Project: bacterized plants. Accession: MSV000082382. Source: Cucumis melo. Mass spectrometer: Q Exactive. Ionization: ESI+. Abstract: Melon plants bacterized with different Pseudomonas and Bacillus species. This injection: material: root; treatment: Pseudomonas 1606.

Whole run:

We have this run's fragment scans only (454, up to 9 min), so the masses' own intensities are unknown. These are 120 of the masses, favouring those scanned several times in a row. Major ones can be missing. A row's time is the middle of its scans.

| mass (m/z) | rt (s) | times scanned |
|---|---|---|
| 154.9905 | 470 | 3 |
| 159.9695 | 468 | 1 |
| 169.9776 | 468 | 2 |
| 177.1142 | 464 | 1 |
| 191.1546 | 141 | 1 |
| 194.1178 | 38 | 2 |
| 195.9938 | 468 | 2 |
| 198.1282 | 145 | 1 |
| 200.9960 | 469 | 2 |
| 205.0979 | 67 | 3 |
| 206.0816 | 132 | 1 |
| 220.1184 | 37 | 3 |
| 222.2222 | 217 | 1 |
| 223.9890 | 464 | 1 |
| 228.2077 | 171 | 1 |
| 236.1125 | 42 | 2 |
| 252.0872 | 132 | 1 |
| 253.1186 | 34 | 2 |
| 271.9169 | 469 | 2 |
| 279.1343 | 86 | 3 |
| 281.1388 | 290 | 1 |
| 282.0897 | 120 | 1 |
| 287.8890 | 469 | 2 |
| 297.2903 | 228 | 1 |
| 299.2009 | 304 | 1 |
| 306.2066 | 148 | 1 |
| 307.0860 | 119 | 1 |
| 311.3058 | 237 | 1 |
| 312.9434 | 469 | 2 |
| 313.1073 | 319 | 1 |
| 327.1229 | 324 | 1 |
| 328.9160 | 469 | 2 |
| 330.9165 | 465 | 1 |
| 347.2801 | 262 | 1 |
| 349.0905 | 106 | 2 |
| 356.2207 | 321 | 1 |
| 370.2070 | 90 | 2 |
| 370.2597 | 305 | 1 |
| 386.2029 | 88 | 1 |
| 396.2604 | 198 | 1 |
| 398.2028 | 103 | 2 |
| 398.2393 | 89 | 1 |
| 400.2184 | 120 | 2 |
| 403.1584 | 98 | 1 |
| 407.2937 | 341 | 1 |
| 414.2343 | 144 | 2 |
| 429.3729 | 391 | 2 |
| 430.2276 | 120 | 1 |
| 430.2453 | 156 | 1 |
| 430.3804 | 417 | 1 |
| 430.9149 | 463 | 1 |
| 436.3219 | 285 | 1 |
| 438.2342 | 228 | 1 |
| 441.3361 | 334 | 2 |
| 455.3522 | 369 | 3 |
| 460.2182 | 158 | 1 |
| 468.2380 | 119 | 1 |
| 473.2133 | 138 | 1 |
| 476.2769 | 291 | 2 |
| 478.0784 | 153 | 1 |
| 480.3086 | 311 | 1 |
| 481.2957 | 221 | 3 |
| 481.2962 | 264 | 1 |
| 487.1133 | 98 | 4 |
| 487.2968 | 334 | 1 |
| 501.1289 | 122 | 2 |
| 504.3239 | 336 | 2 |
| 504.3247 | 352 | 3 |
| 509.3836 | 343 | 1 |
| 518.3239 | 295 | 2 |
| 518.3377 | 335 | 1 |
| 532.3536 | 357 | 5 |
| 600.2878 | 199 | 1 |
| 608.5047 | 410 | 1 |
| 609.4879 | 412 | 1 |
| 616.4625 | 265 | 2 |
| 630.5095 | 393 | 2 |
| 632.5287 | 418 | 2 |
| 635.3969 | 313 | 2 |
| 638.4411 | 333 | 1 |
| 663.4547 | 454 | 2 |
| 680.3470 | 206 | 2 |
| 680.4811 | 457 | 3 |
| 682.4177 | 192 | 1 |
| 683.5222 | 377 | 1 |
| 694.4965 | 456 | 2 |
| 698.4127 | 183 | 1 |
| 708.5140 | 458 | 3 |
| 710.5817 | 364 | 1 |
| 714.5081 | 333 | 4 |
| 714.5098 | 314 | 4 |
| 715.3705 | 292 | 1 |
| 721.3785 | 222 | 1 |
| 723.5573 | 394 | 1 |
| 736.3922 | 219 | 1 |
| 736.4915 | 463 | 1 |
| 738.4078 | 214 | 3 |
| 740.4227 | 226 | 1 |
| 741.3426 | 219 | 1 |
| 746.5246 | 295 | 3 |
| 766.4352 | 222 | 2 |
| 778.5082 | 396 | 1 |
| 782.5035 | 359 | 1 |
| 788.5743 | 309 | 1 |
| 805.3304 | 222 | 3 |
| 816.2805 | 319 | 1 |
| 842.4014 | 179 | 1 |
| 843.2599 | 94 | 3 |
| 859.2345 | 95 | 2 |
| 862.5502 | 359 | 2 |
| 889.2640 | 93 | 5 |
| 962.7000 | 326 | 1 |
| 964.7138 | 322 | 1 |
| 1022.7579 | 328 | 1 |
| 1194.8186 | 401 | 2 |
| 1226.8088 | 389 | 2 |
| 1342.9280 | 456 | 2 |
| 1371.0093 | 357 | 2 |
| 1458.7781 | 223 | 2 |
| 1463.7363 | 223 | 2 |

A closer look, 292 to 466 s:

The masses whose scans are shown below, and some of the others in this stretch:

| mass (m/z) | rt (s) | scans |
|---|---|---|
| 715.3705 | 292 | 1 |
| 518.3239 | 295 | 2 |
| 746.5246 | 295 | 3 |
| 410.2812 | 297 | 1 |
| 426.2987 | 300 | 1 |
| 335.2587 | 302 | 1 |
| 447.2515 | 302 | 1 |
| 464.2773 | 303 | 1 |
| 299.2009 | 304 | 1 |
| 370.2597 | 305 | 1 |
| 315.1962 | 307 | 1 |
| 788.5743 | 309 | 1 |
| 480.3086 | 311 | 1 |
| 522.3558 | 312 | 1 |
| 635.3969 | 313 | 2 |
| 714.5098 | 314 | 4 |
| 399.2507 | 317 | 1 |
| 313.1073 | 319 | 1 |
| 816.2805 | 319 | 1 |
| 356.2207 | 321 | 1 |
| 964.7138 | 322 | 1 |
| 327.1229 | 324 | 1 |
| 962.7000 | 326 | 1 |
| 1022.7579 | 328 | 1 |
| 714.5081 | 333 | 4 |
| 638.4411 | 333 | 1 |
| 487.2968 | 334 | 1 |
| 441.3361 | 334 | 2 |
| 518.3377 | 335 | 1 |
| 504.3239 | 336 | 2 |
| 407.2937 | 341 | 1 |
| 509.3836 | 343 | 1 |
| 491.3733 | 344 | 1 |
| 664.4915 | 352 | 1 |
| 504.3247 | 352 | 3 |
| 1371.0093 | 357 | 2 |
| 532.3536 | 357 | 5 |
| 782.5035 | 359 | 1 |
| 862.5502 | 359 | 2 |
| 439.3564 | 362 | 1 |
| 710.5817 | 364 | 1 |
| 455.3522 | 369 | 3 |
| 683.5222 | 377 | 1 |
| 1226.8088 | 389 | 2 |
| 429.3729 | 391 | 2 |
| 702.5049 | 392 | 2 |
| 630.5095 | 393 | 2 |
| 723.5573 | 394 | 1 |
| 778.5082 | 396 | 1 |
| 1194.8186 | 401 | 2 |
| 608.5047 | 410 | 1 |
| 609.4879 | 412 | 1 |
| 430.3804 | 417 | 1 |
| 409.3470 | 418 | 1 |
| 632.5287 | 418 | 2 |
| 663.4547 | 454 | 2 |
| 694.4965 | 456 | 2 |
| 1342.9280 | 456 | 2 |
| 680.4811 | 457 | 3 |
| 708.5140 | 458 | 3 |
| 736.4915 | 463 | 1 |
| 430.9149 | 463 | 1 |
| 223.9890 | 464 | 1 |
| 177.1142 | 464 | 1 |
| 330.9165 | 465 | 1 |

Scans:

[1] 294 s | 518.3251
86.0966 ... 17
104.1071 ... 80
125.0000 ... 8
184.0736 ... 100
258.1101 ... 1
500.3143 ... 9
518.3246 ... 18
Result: LPC 18:3, C26H48NO7P, [M+H]+; lysophosphatidylcholine by its class-specific fragments. The chain is known only by its carbons and double bonds.
Peak formulas, by exact mass:
518.3246 precursor
500.3143 C26H47NO6P+ loss of H2O
184.0736 C5H15NO4P+
125.0000 C2H6O4P+
104.1071 C5H14NO+
86.0966 C5H12N+

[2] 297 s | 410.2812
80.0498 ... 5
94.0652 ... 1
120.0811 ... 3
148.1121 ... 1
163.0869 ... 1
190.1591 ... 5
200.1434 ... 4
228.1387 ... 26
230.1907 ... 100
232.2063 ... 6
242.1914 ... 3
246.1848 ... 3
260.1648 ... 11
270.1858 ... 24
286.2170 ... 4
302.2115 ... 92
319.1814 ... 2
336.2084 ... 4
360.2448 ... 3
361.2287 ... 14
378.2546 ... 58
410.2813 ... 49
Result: Neutral formula C25H35N3O2 ([M+H]+); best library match Marineosin a, SMILES C1C(C)OC2(N=C(c3ccc[nH]3)CC2OC)C2c3ccc([nH]3)CCCCCCCC12.
Peak formulas, by exact mass:
410.2813 precursor
378.2546 C24H32N3O+ loss of CH4O
361.2287 C24H29N2O+
360.2448 C24H30N3+
336.2084 C21H26N3O+ loss of C4H10O
302.2115 C19H28NO2+
286.2170 C19H28NO+
270.1858 C18H24NO+
260.1648 C16H22NO2+
246.1848 C16H24NO+
242.1914 C17H24N+
232.2063 C16H26N+
230.1907 C16H24N+
228.1387 C15H18NO+
200.1434 C14H18N+
190.1591 C13H20N+
163.0869 C9H11N2O+
148.1121 C10H14N+
120.0811 C8H10N+
94.0652 C6H8N+
80.0498 C5H6N+

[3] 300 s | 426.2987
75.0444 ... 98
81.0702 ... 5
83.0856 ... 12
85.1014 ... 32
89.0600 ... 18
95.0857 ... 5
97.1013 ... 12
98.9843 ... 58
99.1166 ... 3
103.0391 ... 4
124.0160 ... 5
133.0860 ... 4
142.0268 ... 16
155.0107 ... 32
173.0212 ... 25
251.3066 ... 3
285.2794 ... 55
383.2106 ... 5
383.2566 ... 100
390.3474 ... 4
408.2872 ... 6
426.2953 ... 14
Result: Tentatively the lipid LPE O-15:0 (C20H44NO6P, [M+H]+). Confidence 0.64.
Peak formulas, by exact mass:
426.2953 precursor
408.2872 C20H43NO5P+ loss of H2O
383.2566 C18H40O6P+ loss of C2H5N
285.2794 C18H37O2+
173.0212 C3H10O6P+
155.0107 C3H8O5P+
142.0268 C2H9NO4P+
133.0860 C6H13O3+
124.0160 C2H7NO3P+
98.9843 H4O4P+
97.1013 C7H13+
95.0857 C7H11+
89.0600 C4H9O2+
85.1014 C6H13+
83.0856 C6H11+
81.0702 C6H9+
75.0444 C3H7O2+

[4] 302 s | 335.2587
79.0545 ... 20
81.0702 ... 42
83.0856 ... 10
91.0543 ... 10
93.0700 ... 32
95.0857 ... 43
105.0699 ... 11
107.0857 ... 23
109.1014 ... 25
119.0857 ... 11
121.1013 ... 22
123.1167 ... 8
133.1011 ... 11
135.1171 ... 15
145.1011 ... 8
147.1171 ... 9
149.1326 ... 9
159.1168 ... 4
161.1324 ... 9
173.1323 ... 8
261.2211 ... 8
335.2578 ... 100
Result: Ion formula C21H35O3+; adduct and structure open. May be an in-source fragment. Confidence 1.00.
Peak formulas, by exact mass:
335.2578 precursor
261.2211 C18H29O+ loss of C3H6O2
173.1323 C13H17+
161.1324 C12H17+
159.1168 C12H15+
149.1326 C11H17+
147.1171 C11H15+
145.1011 C11H13+
135.1171 C10H15+
133.1011 C10H13+
123.1167 C9H15+
121.1013 C9H13+
119.0857 C9H11+
109.1014 C8H13+
107.0857 C8H11+
105.0699 C8H9+
95.0857 C7H11+
93.0700 C7H9+
91.0543 C7H7+
83.0856 C6H11+
81.0702 C6H9+
79.0545 C6H7+

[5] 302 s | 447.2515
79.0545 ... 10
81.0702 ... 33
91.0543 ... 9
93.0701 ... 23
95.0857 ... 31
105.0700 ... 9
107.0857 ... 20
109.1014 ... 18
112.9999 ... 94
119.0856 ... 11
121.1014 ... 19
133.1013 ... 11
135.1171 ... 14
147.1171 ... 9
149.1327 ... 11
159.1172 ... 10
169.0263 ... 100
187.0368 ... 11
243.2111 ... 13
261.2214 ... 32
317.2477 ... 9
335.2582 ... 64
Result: C22H40O7P+; most likely C22H39O7P as [M+H]+. No structure assigned. Confidence 0.98.
Peak formulas, by exact mass:
335.2582 C21H35O3+
317.2477 C21H33O2+
261.2214 C18H29O+
243.2111 C18H27+
187.0368 C4H12O6P+
169.0263 C4H10O5P+
159.1172 C12H15+
149.1327 C11H17+
147.1171 C11H15+
135.1171 C10H15+
133.1013 C10H13+
121.1014 C9H13+
119.0856 C9H11+
112.9999 CH6O4P+
109.1014 C8H13+
107.0857 C8H11+
105.0700 C8H9+
95.0857 C7H11+
93.0701 C7H9+
91.0543 C7H7+
81.0702 C6H9+
79.0545 C6H7+
Ranked candidates for C22H39O7P [M+H]+:
CCC=CCC=CCC=CCCCCCCCC(=O)OCC(O)COP(=O)(O)OC (in silico): 0.11
CCC=CCC=CCC=CCCCCCCCC(=O)OC(CO)COP(=O)(O)OC (in silico): 0.04
none of these: 0.85

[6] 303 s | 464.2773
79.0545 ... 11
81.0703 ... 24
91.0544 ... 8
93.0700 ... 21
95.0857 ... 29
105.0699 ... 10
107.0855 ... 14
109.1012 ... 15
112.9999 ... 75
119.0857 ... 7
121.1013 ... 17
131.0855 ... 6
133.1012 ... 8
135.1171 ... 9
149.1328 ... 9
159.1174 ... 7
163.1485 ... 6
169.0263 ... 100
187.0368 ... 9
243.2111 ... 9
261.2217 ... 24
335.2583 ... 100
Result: Elutes with scan 5, and the two masses fit one molecule, C22H39O7P, as [M+H]+ there and [M+NH4]+ here. The ion is then C22H43NO7P+.
Peak formulas, by exact mass:
335.2583 C21H35O3+
261.2217 C18H29O+
243.2111 C18H27+
187.0368 C4H12O6P+
169.0263 C4H10O5P+
163.1485 C12H19+
159.1174 C12H15+
149.1328 C11H17+
135.1171 C10H15+
133.1012 C10H13+
131.0855 C10H11+
121.1013 C9H13+
119.0857 C9H11+
112.9999 CH6O4P+
109.1012 C8H13+
107.0855 C8H11+
105.0699 C8H9+
95.0857 C7H11+
93.0700 C7H9+
91.0544 C7H7+
81.0703 C6H9+
79.0545 C6H7+
Ranked candidates for C22H39O7P [M+NH4]+:
CCC=CCC=CCC=CCCCCCCCC(=O)OCC(O)COP(=O)(O)OC (in silico): 0.16
CCC=CCC=CCC=CCCCCCCCC(=O)OC(CO)COP(=O)(O)OC (in silico): 0.03
none of these: 0.81

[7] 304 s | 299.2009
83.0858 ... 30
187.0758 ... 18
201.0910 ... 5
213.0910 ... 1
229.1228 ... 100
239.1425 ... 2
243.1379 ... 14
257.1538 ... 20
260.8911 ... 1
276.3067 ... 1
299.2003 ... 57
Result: Ion formula C20H27O2+; adduct and structure open. Confidence 1.00.
Peak formulas, by exact mass:
299.2003 precursor
257.1538 C17H21O2+ loss of C3H6
243.1379 C16H19O2+ loss of C4H8
229.1228 C15H17O2+ loss of C5H10
201.0910 C13H13O2+ loss of C7H14
187.0758 C12H11O2+
83.0858 C6H11+

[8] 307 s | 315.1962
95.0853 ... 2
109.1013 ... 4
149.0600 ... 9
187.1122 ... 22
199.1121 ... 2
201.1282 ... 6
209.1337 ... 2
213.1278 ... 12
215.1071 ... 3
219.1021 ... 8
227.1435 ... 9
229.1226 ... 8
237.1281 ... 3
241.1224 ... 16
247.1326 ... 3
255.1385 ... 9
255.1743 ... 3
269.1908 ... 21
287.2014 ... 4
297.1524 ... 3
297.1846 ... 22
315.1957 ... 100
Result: Ion formula C20H27O3+; adduct and structure open. May be an in-source fragment. Confidence 1.00.
Peak formulas, by exact mass:
315.1957 precursor
297.1846 C20H25O2+ loss of H2O
287.2014 C19H27O2+ loss of CO
269.1908 C19H25O+ loss of CH2O2
255.1743 C18H23O+ loss of C2H4O2
255.1385 C17H19O2+ loss of C3H8O
247.1326 C15H19O3+ loss of C5H8
241.1224 C16H17O2+ loss of C4H10O
237.1281 C17H17O+
229.1226 C15H17O2+ loss of C5H10O
227.1435 C16H19O+ loss of C4H8O2
219.1021 C13H15O3+ loss of C7H12
215.1071 C14H15O2+
213.1278 C15H17O+
209.1337 C16H17+
201.1282 C14H17O+
199.1121 C14H15O+
187.1122 C13H15O+
149.0600 C9H9O2+
109.1013 C8H13+
95.0853 C7H11+

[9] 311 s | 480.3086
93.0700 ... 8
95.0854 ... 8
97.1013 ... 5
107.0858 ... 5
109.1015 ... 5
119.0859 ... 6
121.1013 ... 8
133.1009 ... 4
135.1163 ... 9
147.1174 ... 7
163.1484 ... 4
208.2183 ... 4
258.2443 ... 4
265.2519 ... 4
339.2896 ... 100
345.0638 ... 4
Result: LPE 18:1, C23H46NO7P, [M+H]+; lysophosphatidylethanolamine by its class-specific fragments. The chain is known only by its carbons and double bonds.
Peak formulas, by exact mass:
339.2896 C21H39O3+
163.1484 C12H19+
147.1174 C11H15+
135.1163 C10H15+
133.1009 C10H13+
121.1013 C9H13+
119.0859 C9H11+
109.1015 C8H13+
107.0858 C8H11+
97.1013 C7H13+
95.0854 C7H11+
93.0700 C7H9+

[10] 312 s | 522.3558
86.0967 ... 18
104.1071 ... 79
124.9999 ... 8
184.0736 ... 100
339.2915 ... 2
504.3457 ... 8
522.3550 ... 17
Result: Fragments are those of a lysophosphatidylcholine. Mass fits LPC 18:1, C26H52NO7P, as [M+H]+. The chain is known only by its carbons and double bonds.
Peak formulas, by exact mass:
522.3550 precursor
504.3457 C26H51NO6P+ loss of H2O
184.0736 C5H15NO4P+
124.9999 C2H6O4P+
104.1071 C5H14NO+
86.0967 C5H12N+

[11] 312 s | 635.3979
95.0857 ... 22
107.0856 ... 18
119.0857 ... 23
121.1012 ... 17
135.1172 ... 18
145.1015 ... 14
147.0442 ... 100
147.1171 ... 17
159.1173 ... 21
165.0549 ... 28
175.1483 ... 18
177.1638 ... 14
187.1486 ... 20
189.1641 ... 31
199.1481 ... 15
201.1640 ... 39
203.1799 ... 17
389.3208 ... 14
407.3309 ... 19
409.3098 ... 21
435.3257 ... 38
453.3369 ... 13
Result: C39H55O7+; most likely C39H54O7 as [M+H]+. No structure assigned. Confidence 0.99.
Peak formulas, by exact mass:
453.3369 C30H45O3+
435.3257 C30H43O2+
409.3098 C28H41O2+
407.3309 C29H43O+
389.3208 C29H41+
203.1799 C15H23+
201.1640 C15H21+
199.1481 C15H19+
189.1641 C14H21+
187.1486 C14H19+
177.1638 C13H21+
175.1483 C13H19+
165.0549 C9H9O3+
159.1173 C12H15+
147.1171 C11H15+
147.0442 C9H7O2+
145.1015 C11H13+
135.1172 C10H15+
121.1012 C9H13+
119.0857 C9H11+
107.0856 C8H11+
95.0857 C7H11+

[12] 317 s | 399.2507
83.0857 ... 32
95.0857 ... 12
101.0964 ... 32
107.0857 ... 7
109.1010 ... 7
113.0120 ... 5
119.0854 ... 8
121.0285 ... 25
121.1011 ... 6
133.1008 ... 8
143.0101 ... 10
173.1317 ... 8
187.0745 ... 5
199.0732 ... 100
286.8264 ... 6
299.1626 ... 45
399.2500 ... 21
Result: Best structure, with high confidence: Tri(butoxyethyl)phosphate, CCCCOCCOP(=O)(OCCOCCCC)OCCOCCCC (C18H39O7P, [M+H]+). Confidence 0.90.
Peak formulas, by exact mass:
399.2500 precursor
299.1626 C12H28O6P+ (piece *OP(=O)(OCCOCCCC)OCCOCCCC)
199.0732 C6H16O5P+
173.1317 C13H17+
143.0101 C2H8O5P+
133.1008 C10H13+
121.1011 C9H13+
121.0285 C7H5O2+
119.0854 C9H11+
109.1010 C8H13+
107.0857 C8H11+
101.0964 C6H13O+ (piece *CCOCCCC)
95.0857 C7H11+
83.0857 C6H11+
Ranked candidates for C18H39O7P [M+H]+:
Tri(butoxyethyl)phosphate, CCCCOCCOP(=O)(OCCOCCCC)OCCOCCCC: 0.90
none of these: 0.10

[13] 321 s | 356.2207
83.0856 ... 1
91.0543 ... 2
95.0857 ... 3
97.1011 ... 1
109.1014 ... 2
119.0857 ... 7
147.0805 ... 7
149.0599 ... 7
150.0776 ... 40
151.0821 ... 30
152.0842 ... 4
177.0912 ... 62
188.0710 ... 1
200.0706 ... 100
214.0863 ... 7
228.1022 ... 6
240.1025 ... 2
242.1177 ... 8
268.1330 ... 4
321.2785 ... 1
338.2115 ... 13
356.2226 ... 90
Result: Ion formula C22H30NO3+; adduct and structure open. Confidence 1.00.
Peak formulas, by exact mass:
356.2226 precursor
338.2115 C22H28NO2+ loss of H2O
268.1330 C17H18NO2+ loss of C5H12O
242.1177 C15H16NO2+
228.1022 C14H14NO2+
214.0863 C13H12NO2+
200.0706 C12H10NO2+
177.0912 C11H13O2+
149.0599 C9H9O2+
147.0805 C10H11O+
119.0857 C9H11+

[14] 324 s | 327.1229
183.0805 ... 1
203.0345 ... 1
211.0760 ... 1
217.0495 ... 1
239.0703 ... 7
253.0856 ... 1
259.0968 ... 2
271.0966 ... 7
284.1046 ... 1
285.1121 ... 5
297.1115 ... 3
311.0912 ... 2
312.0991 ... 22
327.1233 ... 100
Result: Ion formula C19H19O5+; adduct and structure open. Confidence 0.99.
Peak formulas, by exact mass:
327.1233 precursor
312.0991 C18H16O5+•
311.0912 C18H15O5+ loss of CH4
297.1115 C18H17O4+ loss of CH2O
285.1121 C17H17O4+ loss of C2H2O
271.0966 C16H15O4+ loss of C3H4O
259.0968 C15H15O4+ loss of C4H4O
253.0856 C16H13O3+ loss of C3H6O2
239.0703 C15H11O3+ loss of C4H8O2
217.0495 C12H9O4+
203.0345 C11H7O4+

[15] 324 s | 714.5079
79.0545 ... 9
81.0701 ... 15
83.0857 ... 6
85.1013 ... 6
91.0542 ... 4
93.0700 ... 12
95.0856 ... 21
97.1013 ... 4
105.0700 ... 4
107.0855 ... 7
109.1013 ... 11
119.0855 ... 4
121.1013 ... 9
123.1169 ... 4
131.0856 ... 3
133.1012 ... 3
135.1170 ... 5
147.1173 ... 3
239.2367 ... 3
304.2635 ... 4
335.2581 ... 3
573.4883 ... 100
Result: Fragments are those of a phosphatidylethanolamine. Mass fits PE 34:3, C39H72NO8P, as [M+H]+.
Peak formulas, by exact mass:
573.4883 C37H65O4+
135.1170 C10H15+
123.1169 C9H15+
121.1013 C9H13+
109.1013 C8H13+
107.0855 C8H11+
105.0700 C8H9+
97.1013 C7H13+
95.0856 C7H11+
93.0700 C7H9+
91.0542 C7H7+
85.1013 C6H13+
83.0857 C6H11+
81.0701 C6H9+
79.0545 C6H7+

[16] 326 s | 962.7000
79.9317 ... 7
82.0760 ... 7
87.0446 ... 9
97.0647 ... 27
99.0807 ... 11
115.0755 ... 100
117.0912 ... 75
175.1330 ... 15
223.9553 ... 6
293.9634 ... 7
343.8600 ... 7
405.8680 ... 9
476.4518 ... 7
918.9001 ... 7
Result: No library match. No formula scored well. Small ions: 117.0912 C6H13O2+, 115.0755 C6H11O2+, 99.0807 C6H11O+, 87.0446 C4H7O2+.

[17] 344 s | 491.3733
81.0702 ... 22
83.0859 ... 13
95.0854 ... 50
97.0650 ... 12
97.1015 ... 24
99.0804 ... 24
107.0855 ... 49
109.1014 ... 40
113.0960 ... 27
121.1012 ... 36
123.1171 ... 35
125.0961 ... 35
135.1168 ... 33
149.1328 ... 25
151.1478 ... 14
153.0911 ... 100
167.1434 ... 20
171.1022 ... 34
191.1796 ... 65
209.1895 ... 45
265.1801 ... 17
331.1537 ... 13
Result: Ion formula C30H51O5+; adduct and structure open. Confidence 0.99.
Peak formulas, by exact mass:
265.1801 C16H25O3+
209.1895 C14H25O+
191.1796 C14H23+
171.1022 C9H15O3+
167.1434 C11H19O+
153.0911 C9H13O2+
151.1478 C11H19+
149.1328 C11H17+
135.1168 C10H15+
125.0961 C8H13O+
123.1171 C9H15+
121.1012 C9H13+
113.0960 C7H13O+
109.1014 C8H13+
107.0855 C8H11+
99.0804 C6H11O+
97.1015 C7H13+
97.0650 C6H9O+
95.0854 C7H11+
83.0859 C6H11+
81.0702 C6H9+

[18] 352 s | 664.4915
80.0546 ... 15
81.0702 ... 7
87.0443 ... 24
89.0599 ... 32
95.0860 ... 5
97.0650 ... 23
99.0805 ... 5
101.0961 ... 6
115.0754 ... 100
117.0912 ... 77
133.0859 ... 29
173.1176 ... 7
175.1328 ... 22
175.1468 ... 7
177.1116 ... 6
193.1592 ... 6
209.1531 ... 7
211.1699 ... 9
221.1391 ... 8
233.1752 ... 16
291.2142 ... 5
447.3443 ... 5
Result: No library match. Formula candidates: C35H71NO8P+ 0.72. The first would be C35H70NO8P as [M+H]+. Assuming C35H71NO8P+: peaks explained: 233.1752 C12H25O4+, 211.1699 C13H23O2+, 209.1531 C13H21O2+, 193.1592 C13H21O+, 175.1328 C9H19O3+, 173.1176 C9H17O3+, 117.0912 C6H13O2+, 115.0754 C6H11O2+, 101.0961 C6H13O+, 99.0805 C6H11O+, 97.0650 C6H9O+, 95.0860 C7H11+, 87.0443 C4H7O2+, 81.0702 C6H9+.

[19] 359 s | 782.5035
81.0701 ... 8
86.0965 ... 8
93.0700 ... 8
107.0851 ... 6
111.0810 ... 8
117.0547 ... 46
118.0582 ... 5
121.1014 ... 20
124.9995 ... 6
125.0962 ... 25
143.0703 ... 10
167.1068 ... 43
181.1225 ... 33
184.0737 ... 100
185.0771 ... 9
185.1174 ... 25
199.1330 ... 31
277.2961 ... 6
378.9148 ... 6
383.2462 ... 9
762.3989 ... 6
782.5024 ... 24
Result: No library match. No formula scored well. Small ions: 121.1014 C9H13+, 117.0547 C5H9O3+, 111.0810 C7H11O+, 107.0851 C8H11+, 93.0700 C7H9+, 86.0965 C5H12N+, 81.0701 C6H9+.

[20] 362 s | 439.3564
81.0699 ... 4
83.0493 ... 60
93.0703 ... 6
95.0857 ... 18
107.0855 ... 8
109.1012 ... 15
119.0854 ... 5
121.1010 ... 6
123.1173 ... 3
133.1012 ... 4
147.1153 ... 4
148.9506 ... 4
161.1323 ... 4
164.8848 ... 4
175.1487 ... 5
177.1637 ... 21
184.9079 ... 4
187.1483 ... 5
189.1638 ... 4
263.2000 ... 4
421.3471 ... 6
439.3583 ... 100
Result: Ion formula C30H47O2+; adduct and structure open. Confidence 1.00. Class: Prenol lipids.
Peak formulas, by exact mass:
439.3583 precursor
421.3471 C30H45O+ loss of H2O
263.2000 C17H27O2+
189.1638 C14H21+
187.1483 C14H19+
177.1637 C13H21+
175.1487 C13H19+
161.1323 C12H17+
133.1012 C10H13+
123.1173 C9H15+
121.1010 C9H13+
119.0854 C9H11+
109.1012 C8H13+
107.0855 C8H11+
95.0857 C7H11+
93.0703 C7H9+
83.0493 C5H7O+
81.0699 C6H9+
Ranked candidates for C30H46O2 [M+H]+:
Olean-12-ene-3,11-dione, CC1(C)CCC2(C)CCC3(C)C(=CC(=O)C4C5(C)CCC(=O)C(C)(C)C5CCC43C)C2C1: 0.08
CC1(CO)CCC2(C)CCC3(C)C(=CC(=O)C4C5(C)CC=CC(C)(C)C5CCC43C)C2C1: 0.06
CC(C)=CC(=O)CC(C)C1CCC2(C)C3CCC4C(C)(C)C(=O)CCC45CC35CCC12C: 0.04
none of these: 0.82

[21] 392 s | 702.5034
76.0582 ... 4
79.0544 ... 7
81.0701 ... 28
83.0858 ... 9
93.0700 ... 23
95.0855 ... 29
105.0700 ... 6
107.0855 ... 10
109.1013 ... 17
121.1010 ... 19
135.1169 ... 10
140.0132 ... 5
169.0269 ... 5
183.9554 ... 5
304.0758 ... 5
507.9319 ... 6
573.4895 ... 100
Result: Tentatively CCC=CCC=CCC=CCCCCCCCC(=O)OC(COC(=O)CCCCCCCCCCCCCCC)COP(=O)(O)OC or a related isomer (C38H69O8P, [M+NH4]+). Confidence 0.59.
Peak formulas, by exact mass:
573.4895 C37H65O4+
169.0269 C4H10O5P+
135.1169 C10H15+
121.1010 C9H13+
109.1013 C8H13+
107.0855 C8H11+
105.0700 C8H9+
95.0855 C7H11+
93.0700 C7H9+
83.0858 C6H11+
81.0701 C6H9+
79.0544 C6H7+

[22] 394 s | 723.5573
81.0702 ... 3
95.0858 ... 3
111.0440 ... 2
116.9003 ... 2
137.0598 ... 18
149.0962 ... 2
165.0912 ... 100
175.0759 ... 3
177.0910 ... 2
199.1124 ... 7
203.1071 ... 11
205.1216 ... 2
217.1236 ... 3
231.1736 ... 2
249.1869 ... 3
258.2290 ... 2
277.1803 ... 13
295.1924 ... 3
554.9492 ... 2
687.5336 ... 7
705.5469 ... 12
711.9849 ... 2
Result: Ion C46H75O6+; neutral C46H74O6, RDBE 10; structure open.
Peak formulas, by exact mass:
705.5469 C46H73O5+ loss of H2O
687.5336 C46H71O4+ loss of 2 H2O
277.1803 C17H25O3+
203.1071 C13H15O2+
199.1124 C14H15O+
165.0912 C10H13O2+
137.0598 C8H9O2+

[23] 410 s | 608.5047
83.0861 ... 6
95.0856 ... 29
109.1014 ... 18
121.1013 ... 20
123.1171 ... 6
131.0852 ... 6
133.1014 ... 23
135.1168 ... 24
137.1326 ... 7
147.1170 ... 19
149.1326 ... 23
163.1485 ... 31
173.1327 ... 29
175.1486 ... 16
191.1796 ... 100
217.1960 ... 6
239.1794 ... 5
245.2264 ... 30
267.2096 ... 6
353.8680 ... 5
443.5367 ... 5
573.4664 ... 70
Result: C40H66NO3+; most likely C40H62O3 as [M+NH4]+. No structure assigned. Confidence 0.96. Class: Prenol lipids.
Peak formulas, by exact mass:
573.4664 C40H61O2+ loss of H2O + NH3
245.2264 C18H29+
239.1794 C18H23+
217.1960 C16H25+
191.1796 C14H23+
175.1486 C13H19+
173.1327 C13H17+
163.1485 C12H19+
149.1326 C11H17+
147.1170 C11H15+
137.1326 C10H17+
135.1168 C10H15+
133.1014 C10H13+
131.0852 C10H11+
123.1171 C9H15+
121.1013 C9H13+
109.1014 C8H13+
95.0856 C7H11+
83.0861 C6H11+
Ranked candidates for C40H62O3 [M+NH4]+:
C=C1CCC2C(C)(C)CCCC2(C)C1CC=C(C=O)CC1OC(CC2C(=C)CCC3C(C)(C)CCCC23C)C2COCC12 (in silico): 0.05
C=C1CCC2C(C)(C)CCCC2(C)C1CCC1=CCC(C(=O)CCC2C(=C)CCC3C(C)(C(=O)OC)CCCC23C)CC1: 0.05
none of these: 0.90

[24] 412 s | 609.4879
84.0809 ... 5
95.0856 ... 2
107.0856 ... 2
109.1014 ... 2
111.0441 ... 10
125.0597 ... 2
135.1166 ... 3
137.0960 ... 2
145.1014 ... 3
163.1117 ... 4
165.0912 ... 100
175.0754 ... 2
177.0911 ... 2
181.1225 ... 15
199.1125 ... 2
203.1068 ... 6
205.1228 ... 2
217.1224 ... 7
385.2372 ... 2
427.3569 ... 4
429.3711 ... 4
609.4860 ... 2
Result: Ion formula C40H65O4+; adduct and structure open. Confidence 0.92.
Peak formulas, by exact mass:
609.4860 precursor
217.1224 C14H17O2+
203.1068 C13H15O2+
181.1225 C11H17O2+
165.0912 C10H13O2+
111.0441 C6H7O2+

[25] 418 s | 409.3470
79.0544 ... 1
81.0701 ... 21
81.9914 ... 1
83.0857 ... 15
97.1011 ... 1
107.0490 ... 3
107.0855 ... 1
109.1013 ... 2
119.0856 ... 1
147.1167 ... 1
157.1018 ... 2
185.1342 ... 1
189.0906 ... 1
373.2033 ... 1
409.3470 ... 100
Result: Ion formula C29H45O+; adduct and structure open. Confidence 1.00. Class: Steroids and steroid derivatives.
Peak formulas, by exact mass:
409.3470 precursor
157.1018 C12H13+
147.1167 C11H15+
109.1013 C8H13+
107.0490 C7H7O+
97.1011 C7H13+
83.0857 C6H11+
81.0701 C6H9+
79.0544 C6H7+

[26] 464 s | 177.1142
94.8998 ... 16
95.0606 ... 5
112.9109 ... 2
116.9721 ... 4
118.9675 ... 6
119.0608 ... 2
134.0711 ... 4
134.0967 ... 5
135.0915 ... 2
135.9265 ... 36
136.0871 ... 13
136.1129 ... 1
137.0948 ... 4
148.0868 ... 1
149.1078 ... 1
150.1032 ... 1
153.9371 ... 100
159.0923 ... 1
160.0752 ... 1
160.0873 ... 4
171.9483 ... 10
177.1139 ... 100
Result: Ion formula C9H13N4+; adduct and structure open. A better scan would help confirm this.

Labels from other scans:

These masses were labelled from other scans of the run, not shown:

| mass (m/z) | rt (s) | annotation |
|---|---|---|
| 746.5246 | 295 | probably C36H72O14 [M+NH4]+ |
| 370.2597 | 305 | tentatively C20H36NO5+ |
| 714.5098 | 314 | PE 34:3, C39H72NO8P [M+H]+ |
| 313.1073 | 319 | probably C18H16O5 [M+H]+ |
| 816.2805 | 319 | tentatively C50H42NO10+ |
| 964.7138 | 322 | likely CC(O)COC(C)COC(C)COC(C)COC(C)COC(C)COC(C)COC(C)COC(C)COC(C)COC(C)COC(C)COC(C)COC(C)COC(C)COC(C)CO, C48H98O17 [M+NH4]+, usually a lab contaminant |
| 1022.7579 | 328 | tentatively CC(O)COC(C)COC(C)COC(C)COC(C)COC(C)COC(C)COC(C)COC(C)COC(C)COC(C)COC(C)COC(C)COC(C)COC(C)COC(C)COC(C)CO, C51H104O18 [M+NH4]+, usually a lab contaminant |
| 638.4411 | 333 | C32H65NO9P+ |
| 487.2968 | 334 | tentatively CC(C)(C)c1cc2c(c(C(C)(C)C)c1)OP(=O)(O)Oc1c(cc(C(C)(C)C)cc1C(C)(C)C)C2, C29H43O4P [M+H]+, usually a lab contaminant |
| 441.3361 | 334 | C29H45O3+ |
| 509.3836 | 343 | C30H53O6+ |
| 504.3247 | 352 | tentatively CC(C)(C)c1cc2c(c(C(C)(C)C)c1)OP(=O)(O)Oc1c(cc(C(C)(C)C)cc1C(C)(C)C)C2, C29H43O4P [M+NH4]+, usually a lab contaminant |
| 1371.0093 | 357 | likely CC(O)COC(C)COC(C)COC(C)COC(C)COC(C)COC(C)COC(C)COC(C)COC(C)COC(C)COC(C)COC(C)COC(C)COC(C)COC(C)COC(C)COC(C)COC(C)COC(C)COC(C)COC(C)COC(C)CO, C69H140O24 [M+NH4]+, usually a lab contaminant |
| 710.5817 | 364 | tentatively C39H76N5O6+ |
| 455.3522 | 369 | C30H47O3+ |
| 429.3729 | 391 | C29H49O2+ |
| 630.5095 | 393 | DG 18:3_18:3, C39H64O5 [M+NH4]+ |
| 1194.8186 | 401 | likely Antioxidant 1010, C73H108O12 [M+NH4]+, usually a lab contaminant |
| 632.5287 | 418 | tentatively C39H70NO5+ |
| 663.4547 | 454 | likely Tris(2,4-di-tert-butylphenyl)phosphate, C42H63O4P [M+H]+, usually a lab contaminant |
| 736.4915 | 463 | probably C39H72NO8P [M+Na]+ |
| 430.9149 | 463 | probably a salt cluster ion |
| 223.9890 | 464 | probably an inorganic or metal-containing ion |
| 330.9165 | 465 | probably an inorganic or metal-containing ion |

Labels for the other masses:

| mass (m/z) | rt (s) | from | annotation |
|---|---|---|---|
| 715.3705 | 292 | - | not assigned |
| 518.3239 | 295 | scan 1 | LPC 18:3, C26H48NO7P [M+H]+ |
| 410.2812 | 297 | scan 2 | putatively Marineosin a, C25H35N3O2 [M+H]+ |
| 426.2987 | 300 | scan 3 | tentatively LPE O-15:0, C20H44NO6P [M+H]+ |
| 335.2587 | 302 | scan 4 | C21H35O3+ |
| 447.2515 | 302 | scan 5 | probably C22H39O7P [M+H]+ |
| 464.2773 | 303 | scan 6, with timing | probably [M+NH4]+ of the molecule that gives 447.2515 (C22H39O7P) |
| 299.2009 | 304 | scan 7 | C20H27O2+ |
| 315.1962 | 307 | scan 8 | C20H27O3+ |
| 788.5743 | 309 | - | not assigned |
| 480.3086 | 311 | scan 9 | LPE 18:1, C23H46NO7P [M+H]+ |
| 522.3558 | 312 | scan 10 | LPC 18:1, C26H52NO7P [M+H]+ |
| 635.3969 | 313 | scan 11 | probably C39H54O7 [M+H]+ |
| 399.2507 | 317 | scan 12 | Tri(butoxyethyl)phosphate, C18H39O7P [M+H]+, usually a lab contaminant |
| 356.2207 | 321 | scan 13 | C22H30NO3+ |
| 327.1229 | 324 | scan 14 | C19H19O5+ |
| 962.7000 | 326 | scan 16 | not assigned |
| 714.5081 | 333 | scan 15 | PE 34:3, C39H72NO8P [M+H]+ |
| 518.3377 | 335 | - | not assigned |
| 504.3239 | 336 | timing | probably [M+NH4]+ of the molecule that gives 487.2968 (C29H43O4P), usually a lab contaminant |
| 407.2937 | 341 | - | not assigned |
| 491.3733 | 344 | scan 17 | C30H51O5+ |
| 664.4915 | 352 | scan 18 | not assigned |
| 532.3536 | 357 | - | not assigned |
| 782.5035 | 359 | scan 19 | not assigned |
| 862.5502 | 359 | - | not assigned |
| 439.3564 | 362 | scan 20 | C30H47O2+ |
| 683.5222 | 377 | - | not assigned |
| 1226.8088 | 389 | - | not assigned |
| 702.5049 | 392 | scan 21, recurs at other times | tentatively CCC=CCC=CCC=CCCCCCCCC(=O)OC(COC(=O)CCCCCCCCCCCCCCC)COP(=O)(O)OC or an isomer, C38H69O8P [M+NH4]+ (perhaps background, or a peak's tail) |
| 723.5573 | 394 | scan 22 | C46H75O6+ |
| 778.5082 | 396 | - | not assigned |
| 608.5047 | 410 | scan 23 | probably C40H62O3 [M+NH4]+ |
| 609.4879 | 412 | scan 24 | C40H65O4+ |
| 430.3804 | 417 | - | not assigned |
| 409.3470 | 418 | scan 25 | C29H45O+ |
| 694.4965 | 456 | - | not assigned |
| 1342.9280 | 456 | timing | probably [2M+NH4]+ of the molecule that gives 663.4547 (likely Tris(2,4-di-tert-butylphenyl)phosphate), usually a lab contaminant |
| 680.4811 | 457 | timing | probably [M+NH4]+ of the molecule that gives 663.4547 (likely Tris(2,4-di-tert-butylphenyl)phosphate), usually a lab contaminant |
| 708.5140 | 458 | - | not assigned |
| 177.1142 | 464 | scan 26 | probably C9H13N4+ |

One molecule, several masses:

- At 302 s, 2 masses probably come from one molecule, C22H39O7P: 447.2515 [M+H]+ and 464.2773 [M+NH4]+.
- At 334 s, 2 masses probably come from one molecule, tentatively CC(C)(C)c1cc2c(c(C(C)(C)C)c1)OP(=O)(O)Oc1c(cc(C(C)(C)C)cc1C(C)(C)C)C2 (C29H43O4P), usually a lab contaminant: 487.2968 [M+H]+ and 504.3239 [M+NH4]+.
- At 454 s, 3 masses probably come from one molecule, likely Tris(2,4-di-tert-butylphenyl)phosphate (C42H63O4P), usually a lab contaminant: 663.4547 [M+H]+, 680.4811 [M+NH4]+ and 1342.9280 [2M+NH4]+.